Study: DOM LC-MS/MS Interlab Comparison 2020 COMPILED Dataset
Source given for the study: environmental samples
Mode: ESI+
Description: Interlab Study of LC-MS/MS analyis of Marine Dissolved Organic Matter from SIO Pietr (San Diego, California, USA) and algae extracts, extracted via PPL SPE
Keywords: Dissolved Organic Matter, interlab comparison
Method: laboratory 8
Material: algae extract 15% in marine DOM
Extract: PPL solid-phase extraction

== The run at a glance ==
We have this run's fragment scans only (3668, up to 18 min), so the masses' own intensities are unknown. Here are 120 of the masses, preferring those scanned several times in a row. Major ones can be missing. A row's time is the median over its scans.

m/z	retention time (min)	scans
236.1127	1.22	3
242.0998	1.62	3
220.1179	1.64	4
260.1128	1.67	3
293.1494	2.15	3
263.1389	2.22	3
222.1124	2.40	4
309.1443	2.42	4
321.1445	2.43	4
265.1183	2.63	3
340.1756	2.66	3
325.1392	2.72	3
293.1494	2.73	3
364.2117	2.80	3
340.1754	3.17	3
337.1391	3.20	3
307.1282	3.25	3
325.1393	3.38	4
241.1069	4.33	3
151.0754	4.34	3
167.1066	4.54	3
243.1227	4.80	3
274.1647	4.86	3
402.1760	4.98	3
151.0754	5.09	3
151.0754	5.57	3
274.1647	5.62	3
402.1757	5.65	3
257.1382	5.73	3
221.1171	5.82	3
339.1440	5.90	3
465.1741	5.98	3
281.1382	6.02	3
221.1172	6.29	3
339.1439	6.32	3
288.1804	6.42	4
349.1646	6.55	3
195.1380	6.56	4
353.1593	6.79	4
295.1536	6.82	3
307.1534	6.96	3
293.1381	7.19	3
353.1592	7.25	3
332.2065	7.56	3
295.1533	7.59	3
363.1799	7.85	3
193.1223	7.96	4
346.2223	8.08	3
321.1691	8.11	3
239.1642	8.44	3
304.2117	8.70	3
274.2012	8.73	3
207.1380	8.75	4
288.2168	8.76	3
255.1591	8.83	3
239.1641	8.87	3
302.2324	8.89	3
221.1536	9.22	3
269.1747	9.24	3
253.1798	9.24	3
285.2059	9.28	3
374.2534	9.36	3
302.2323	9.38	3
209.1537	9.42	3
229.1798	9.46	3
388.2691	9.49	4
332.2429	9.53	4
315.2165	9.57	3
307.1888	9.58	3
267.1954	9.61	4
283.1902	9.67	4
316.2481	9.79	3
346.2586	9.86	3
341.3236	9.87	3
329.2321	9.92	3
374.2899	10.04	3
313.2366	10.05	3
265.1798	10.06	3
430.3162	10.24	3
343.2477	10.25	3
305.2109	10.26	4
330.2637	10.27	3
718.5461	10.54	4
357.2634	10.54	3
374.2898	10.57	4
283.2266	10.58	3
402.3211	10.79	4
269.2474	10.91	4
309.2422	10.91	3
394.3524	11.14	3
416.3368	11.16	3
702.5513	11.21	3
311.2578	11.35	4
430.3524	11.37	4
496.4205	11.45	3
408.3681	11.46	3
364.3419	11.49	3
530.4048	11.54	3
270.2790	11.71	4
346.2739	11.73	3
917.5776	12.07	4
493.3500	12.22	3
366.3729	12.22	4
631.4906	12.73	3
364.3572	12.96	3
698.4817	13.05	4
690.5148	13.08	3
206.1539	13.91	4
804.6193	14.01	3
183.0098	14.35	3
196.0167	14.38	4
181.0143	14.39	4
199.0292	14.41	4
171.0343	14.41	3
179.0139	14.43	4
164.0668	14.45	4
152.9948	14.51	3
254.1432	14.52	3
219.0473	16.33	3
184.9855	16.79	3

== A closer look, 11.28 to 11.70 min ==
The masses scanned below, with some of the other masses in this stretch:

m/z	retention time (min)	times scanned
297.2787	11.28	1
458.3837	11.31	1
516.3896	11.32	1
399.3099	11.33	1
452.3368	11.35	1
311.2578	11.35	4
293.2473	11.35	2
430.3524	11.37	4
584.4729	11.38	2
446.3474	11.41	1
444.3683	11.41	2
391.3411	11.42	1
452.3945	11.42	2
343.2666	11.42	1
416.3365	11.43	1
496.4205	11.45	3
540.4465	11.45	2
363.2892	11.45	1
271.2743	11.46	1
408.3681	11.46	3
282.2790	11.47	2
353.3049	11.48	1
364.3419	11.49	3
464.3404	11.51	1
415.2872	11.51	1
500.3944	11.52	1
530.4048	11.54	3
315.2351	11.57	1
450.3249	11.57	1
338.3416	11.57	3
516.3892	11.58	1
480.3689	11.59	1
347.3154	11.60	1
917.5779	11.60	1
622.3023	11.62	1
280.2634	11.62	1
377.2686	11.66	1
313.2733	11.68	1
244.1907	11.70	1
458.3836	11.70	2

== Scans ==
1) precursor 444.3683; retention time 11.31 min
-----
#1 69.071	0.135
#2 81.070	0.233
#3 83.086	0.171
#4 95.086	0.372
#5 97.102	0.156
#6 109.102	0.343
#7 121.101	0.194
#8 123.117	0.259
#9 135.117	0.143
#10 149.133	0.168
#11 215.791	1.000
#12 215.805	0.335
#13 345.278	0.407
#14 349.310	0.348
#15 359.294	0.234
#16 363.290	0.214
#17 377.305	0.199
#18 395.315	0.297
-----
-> Likely formula C25H46O5 ([M+NH4]+, ion C25H50NO5+).

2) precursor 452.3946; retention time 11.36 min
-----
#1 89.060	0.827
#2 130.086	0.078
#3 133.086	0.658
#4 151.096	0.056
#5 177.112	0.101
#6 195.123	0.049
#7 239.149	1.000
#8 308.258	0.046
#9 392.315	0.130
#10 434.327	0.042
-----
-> [M+NH4]+ of C24H50O6; probably CCCCCCCCCCCCCCOCCOCCOCCOCCOCCO or a near isomer. Class: Organooxygen compounds.

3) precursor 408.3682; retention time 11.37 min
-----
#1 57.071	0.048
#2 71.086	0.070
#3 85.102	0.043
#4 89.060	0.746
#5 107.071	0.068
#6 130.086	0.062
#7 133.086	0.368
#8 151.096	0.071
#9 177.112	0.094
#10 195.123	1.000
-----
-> [M+NH4]+ of C22H46O5; a weak lead is 2-[2-[2-(2-tetradecoxyethoxy)ethoxy]ethoxy]ethanol, CCCCCCCCCCCCCCOCCOCCOCCOCCO or something close to it. Class: Organooxygen compounds.

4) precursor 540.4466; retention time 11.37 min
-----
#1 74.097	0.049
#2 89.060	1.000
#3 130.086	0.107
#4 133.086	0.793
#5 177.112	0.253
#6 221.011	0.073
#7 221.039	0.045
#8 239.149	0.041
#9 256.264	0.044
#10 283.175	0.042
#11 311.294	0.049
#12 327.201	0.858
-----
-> [M+NH4]+ of C28H58O8; a weak lead is CCCCCCCCCCCCCCOCCOCCOCCOCCOCCOCCOCCO or something close to it. Class: Organooxygen compounds.

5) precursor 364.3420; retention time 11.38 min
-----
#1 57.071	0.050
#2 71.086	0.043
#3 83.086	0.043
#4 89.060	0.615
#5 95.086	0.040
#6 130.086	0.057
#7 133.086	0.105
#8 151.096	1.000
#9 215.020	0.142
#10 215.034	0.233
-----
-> [M+NH4]+ of C20H42O4; a weak lead is 2-[2-(2-tetradecoxyethoxy)ethoxy]ethanol, CCCCCCCCCCCCCCOCCOCCOCCO or something close to it. Class: Organooxygen compounds.

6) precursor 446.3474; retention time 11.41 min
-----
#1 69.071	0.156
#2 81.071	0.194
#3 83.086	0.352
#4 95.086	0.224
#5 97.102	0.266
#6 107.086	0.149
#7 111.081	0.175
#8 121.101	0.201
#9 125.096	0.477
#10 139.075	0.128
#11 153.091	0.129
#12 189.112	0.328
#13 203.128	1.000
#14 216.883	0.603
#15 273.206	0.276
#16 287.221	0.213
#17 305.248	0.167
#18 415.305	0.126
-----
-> Likely formula C24H44O6 ([M+NH4]+, ion C24H48NO6+). Class: Fatty Acyls.
Structure candidates for C24H44O6 [M+NH4]+, most likely first: O=C(O)CCCCCCCCCCCCCOC(=O)CCCCCCCCC(=O)O (in silico), p=12%; other, p=88%

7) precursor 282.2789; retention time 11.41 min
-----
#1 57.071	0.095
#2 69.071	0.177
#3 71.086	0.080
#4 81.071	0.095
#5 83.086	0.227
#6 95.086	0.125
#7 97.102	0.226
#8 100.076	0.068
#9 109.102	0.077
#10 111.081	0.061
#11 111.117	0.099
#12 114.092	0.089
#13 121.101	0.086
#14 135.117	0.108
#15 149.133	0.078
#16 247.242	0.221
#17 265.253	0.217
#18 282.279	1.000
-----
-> Precursor loses NH3 to 265.253, H2O + NH3 to 247.242. A weak lead: FA 18:1 amide, C18H35NO, [M+H]+.

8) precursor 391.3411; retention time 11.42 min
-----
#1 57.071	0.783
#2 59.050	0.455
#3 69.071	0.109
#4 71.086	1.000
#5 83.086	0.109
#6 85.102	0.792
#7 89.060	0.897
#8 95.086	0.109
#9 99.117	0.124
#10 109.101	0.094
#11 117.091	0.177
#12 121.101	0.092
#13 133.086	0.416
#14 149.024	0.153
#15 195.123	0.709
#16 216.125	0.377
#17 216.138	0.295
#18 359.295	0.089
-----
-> Appears at about the same time as scan 3, and together they fit one molecule, C22H46O5, as [M+NH4]+ there and [M+H]+ here. So this ion is probably C22H47O5+.
Structure candidates for C22H46O5 [M+H]+, most likely first: 2-[2-[2-(2-tetradecoxyethoxy)ethoxy]ethoxy]ethanol, CCCCCCCCCCCCCCOCCOCCOCCOCCO, p=59%; other, p=41%

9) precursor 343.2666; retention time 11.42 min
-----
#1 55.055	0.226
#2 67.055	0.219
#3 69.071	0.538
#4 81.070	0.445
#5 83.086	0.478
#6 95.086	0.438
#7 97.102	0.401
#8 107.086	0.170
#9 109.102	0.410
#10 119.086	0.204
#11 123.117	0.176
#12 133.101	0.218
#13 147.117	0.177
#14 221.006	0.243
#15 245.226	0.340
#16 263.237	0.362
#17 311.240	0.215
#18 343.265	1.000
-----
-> Precursor loses CH4O to 311.240. Small ions: 109.102 C8H13+, 97.102 C7H13+, 95.086 C7H11+, 83.086 C6H11+, 81.070 C6H9+. No formula scored well. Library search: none.

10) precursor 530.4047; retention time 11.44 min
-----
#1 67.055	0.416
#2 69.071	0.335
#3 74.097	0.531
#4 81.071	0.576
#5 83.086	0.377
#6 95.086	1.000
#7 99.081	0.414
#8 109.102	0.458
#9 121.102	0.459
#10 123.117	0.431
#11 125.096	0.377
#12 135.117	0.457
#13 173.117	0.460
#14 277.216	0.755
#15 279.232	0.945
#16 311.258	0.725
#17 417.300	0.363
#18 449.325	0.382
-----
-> Best ion formula, uncertain: C29H56NO7+.

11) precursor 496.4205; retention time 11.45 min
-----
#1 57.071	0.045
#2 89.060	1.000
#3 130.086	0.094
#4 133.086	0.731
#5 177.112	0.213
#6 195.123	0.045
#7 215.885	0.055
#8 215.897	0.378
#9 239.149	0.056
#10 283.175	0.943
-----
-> Likely formula C26H54O7 ([M+NH4]+, ion C26H58NO7+). Class: Organooxygen compounds.

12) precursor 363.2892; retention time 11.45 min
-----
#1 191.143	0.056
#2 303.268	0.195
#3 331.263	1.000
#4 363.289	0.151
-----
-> Ion formula C23H39O3+; adduct and structure open.

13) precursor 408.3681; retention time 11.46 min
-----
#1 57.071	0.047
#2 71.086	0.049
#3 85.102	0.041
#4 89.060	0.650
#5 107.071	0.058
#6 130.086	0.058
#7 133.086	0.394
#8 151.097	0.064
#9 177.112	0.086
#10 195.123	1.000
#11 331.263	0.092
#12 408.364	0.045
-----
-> [M+NH4]+ of C22H46O5; a weak lead is 2-[2-[2-(2-tetradecoxyethoxy)ethoxy]ethoxy]ethanol, CCCCCCCCCCCCCCOCCOCCOCCOCCO or something close to it. Class: Organooxygen compounds.

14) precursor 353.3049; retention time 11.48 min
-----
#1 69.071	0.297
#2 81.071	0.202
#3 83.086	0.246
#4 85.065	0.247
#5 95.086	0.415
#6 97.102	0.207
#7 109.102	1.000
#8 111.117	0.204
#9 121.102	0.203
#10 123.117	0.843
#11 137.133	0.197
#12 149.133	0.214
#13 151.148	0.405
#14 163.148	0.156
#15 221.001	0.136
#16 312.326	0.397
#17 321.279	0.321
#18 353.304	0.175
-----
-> Likely formula C22H40O3 ([M+H]+, ion C22H41O3+).

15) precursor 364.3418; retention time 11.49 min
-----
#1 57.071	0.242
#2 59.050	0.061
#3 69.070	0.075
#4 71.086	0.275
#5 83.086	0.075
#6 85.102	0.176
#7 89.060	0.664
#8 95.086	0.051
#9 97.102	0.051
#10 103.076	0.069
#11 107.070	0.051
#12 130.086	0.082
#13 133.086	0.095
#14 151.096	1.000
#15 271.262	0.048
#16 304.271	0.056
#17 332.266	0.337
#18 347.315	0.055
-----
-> [M+NH4]+ of C20H42O4; a weak lead is 2-[2-(2-tetradecoxyethoxy)ethoxy]ethanol, CCCCCCCCCCCCCCOCCOCCOCCO or something close to it. Class: Organooxygen compounds.

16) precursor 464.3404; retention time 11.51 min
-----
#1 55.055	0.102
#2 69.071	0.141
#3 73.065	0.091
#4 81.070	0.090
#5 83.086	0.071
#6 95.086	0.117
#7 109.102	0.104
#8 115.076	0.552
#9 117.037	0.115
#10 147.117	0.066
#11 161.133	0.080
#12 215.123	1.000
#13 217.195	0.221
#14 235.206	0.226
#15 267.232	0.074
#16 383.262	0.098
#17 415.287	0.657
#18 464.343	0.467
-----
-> Likely formula C24H46O5S ([M+NH4]+, ion C24H50NO5S+).

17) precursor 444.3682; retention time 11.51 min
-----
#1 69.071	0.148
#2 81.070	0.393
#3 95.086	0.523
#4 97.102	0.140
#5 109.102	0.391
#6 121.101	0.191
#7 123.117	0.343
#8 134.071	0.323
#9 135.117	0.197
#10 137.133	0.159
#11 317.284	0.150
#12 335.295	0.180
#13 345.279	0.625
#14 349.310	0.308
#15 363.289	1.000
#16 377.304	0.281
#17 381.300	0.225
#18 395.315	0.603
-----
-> Likely formula C25H46O5 ([M+NH4]+, ion C25H50NO5+). Class: Fatty Acyls.

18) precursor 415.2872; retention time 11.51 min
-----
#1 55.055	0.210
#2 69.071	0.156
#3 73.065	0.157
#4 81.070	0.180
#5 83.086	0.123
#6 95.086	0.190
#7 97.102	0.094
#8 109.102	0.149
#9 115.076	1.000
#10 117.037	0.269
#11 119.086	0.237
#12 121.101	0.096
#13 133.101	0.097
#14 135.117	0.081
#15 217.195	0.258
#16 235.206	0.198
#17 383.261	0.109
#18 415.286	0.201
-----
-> Best ion formula, uncertain: C23H43O4S+.

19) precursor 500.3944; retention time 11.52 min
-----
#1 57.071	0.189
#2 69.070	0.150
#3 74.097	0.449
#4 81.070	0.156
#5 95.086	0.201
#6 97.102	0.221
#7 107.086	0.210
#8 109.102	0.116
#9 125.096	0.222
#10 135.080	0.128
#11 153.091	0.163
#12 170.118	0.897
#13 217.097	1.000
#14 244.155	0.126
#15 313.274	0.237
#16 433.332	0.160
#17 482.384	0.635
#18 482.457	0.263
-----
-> Precursor loses H2O to 482.384. Likely formula C28H53NO6 ([M+H]+, ion C28H54NO6+).

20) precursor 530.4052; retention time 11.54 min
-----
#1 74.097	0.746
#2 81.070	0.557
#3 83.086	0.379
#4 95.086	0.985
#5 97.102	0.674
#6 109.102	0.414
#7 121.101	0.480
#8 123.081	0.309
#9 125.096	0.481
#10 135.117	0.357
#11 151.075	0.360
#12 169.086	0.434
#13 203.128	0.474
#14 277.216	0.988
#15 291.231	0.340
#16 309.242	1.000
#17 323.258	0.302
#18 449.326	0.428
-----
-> Best ion formula, uncertain: C29H56NO7+.

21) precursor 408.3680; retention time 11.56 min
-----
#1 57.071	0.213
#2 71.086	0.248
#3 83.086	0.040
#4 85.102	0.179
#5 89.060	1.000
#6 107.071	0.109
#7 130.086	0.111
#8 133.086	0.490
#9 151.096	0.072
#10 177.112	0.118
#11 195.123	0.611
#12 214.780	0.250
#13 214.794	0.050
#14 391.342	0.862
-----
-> Precursor loses NH3 to 391.342. [M+NH4]+ of C22H46O5; a weak lead is 2-[2-[2-(2-tetradecoxyethoxy)ethoxy]ethoxy]ethanol, CCCCCCCCCCCCCCOCCOCCOCCOCCO or something close to it. Class: Organooxygen compounds.

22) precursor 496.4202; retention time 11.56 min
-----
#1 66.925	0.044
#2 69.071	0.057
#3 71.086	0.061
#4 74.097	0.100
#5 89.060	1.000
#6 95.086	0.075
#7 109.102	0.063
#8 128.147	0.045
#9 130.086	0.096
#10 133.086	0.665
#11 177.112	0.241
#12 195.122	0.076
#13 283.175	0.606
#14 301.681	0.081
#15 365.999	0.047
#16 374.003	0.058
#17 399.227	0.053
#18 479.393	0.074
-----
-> Likely formula C26H54O7 ([M+NH4]+, ion C26H58NO7+).

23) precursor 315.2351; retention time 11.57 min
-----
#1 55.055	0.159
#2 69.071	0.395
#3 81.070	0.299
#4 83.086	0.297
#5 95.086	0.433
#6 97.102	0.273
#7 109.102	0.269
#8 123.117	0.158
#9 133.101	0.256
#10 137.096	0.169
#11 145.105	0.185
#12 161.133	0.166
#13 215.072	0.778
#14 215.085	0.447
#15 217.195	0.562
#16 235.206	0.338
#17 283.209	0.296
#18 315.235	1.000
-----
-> Precursor loses CH4O to 283.209. Small ions: 109.102 C8H13+, 97.102 C7H13+, 95.086 C7H11+, 83.086 C6H11+, 81.070 C6H9+. No formula scored well. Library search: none.

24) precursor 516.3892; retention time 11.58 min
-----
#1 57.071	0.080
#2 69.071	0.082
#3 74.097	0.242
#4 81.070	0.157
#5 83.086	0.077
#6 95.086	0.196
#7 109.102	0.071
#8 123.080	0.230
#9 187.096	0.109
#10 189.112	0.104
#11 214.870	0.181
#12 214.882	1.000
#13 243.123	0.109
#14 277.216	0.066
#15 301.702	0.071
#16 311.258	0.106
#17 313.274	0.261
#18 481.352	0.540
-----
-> Precursor loses H2O + NH3 to 481.352. Best ion formula, uncertain: C28H54NO7+. This scan alone may not settle the call.

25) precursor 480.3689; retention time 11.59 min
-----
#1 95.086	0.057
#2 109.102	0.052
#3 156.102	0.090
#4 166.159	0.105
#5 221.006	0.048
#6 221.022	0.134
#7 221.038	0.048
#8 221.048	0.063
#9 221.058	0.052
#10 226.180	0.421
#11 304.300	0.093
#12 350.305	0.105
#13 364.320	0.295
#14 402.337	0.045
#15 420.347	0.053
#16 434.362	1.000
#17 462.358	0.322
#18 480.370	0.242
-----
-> Best ion formula, uncertain: C28H50NO5+.

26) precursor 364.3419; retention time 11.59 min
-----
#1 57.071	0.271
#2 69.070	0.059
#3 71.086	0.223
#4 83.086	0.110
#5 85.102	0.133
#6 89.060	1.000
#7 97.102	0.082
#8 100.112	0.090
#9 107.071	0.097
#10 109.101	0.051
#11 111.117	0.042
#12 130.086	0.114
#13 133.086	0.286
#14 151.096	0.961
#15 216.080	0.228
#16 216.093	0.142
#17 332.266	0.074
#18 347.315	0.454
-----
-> Precursor loses NH3 to 347.315. [M+NH4]+ of C20H42O4; a weak lead is 2-[2-(2-tetradecoxyethoxy)ethoxy]ethanol, CCCCCCCCCCCCCCOCCOCCOCCO or something close to it. Class: Organooxygen compounds.

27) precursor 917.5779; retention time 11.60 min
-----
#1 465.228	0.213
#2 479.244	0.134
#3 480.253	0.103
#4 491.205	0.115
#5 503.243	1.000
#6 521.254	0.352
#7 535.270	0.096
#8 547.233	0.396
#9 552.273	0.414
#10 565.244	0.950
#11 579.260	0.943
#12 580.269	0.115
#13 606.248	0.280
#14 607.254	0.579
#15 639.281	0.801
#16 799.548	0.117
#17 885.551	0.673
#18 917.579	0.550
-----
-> Best ion formula, uncertain: C56H77N4O7+.
Structure candidates for C56H76N4O7 [M+H]+, most likely first: C=Cc1c(C)c2cc3nc(c4c5nc(cc6[nH]c(cc1[nH]2)c(C)c6CC)C(C)=C5C(=O)OC4(OC)C(=O)OC)C(CCC(=O)OCC=C(C)CCCC(C)CCCC(C)CCCC(C)C)C3C, p=27%; C=Cc1c2[nH]c(c1C)C=C1N=C(C(=C(O)C(=O)OC)C3=NC(=CC4=NC(=C2)C(C)=C4CC)C(C)=C3C(=O)OC)C(CCC(=O)OCC=C(C)CCCC(C)CCCC(C)CCCC(C)C)C1C, p=4%; other, p=69%

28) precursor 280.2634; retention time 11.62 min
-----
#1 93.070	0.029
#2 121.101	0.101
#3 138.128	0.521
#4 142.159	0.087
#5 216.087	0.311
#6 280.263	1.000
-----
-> Ion formula C18H34NO+; adduct and structure open.

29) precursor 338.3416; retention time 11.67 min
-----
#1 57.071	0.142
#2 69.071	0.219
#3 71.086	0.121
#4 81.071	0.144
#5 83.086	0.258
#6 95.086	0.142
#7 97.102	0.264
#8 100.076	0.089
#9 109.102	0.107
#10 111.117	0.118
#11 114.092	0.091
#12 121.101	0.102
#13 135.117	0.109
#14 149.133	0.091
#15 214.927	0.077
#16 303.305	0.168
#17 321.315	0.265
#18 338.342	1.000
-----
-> Precursor loses NH3 to 321.315, H2O + NH3 to 303.305. Likely formula C22H43NO ([M+H]+, ion C22H44NO+). Class: Fatty Acyls.

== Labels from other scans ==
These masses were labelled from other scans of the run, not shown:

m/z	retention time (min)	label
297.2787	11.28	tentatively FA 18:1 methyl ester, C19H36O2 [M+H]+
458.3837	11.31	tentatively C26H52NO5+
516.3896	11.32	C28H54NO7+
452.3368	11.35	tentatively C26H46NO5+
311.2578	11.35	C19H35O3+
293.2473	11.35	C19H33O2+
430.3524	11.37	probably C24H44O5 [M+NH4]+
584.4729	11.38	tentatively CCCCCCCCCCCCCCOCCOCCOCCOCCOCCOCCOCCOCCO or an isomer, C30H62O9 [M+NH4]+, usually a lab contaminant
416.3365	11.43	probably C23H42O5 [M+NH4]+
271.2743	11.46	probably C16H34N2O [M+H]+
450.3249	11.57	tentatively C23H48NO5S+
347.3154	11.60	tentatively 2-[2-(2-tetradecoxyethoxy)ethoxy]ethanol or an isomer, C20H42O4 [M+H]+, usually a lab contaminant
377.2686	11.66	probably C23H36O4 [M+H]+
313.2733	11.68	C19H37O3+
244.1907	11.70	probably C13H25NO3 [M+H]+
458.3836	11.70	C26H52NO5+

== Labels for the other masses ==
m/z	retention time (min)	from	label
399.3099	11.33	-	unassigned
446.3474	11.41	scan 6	probably C24H44O6 [M+NH4]+
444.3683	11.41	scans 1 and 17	probably C25H46O5 [M+NH4]+
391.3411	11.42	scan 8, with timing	probably [M+H]+ of the molecule that gives 408.3681 (C22H46O5), usually a lab contaminant
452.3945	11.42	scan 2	likely CCCCCCCCCCCCCCOCCOCCOCCOCCOCCO or an isomer, C24H50O6 [M+NH4]+, usually a lab contaminant
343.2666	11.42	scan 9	unassigned
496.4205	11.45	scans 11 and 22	probably C26H54O7 [M+NH4]+, in a PEG-type series, so probably a contaminant
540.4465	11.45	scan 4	tentatively CCCCCCCCCCCCCCOCCOCCOCCOCCOCCOCCOCCO or an isomer, C28H58O8 [M+NH4]+, usually a lab contaminant
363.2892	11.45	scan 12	C23H39O3+
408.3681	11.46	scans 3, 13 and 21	tentatively 2-[2-[2-(2-tetradecoxyethoxy)ethoxy]ethoxy]ethanol or an isomer, C22H46O5 [M+NH4]+, usually a lab contaminant
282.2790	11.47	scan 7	tentatively FA 18:1 amide, C18H35NO [M+H]+, usually a lab contaminant
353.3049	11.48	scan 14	probably C22H40O3 [M+H]+
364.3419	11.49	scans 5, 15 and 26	tentatively 2-[2-(2-tetradecoxyethoxy)ethoxy]ethanol or an isomer, C20H42O4 [M+NH4]+, usually a lab contaminant
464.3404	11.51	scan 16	probably C24H46O5S [M+NH4]+
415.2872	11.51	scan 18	tentatively C23H43O4S+
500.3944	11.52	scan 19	probably C28H53NO6 [M+H]+
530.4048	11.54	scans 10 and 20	tentatively C29H56NO7+
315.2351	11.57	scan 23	unassigned
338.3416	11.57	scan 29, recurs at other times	probably C22H43NO [M+H]+ (perhaps background, or a peak's tail)
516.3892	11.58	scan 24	tentatively C28H54NO7+
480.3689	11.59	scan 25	tentatively C28H50NO5+
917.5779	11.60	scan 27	tentatively C56H77N4O7+
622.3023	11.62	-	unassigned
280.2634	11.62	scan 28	C18H34NO+

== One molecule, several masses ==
- At 11.46 min, 2 masses probably come from one molecule, tentatively 2-[2-[2-(2-tetradecoxyethoxy)ethoxy]ethoxy]ethanol or an isomer (C22H46O5), usually a lab contaminant: 408.3681 [M+NH4]+ and 391.3411 [M+H]+.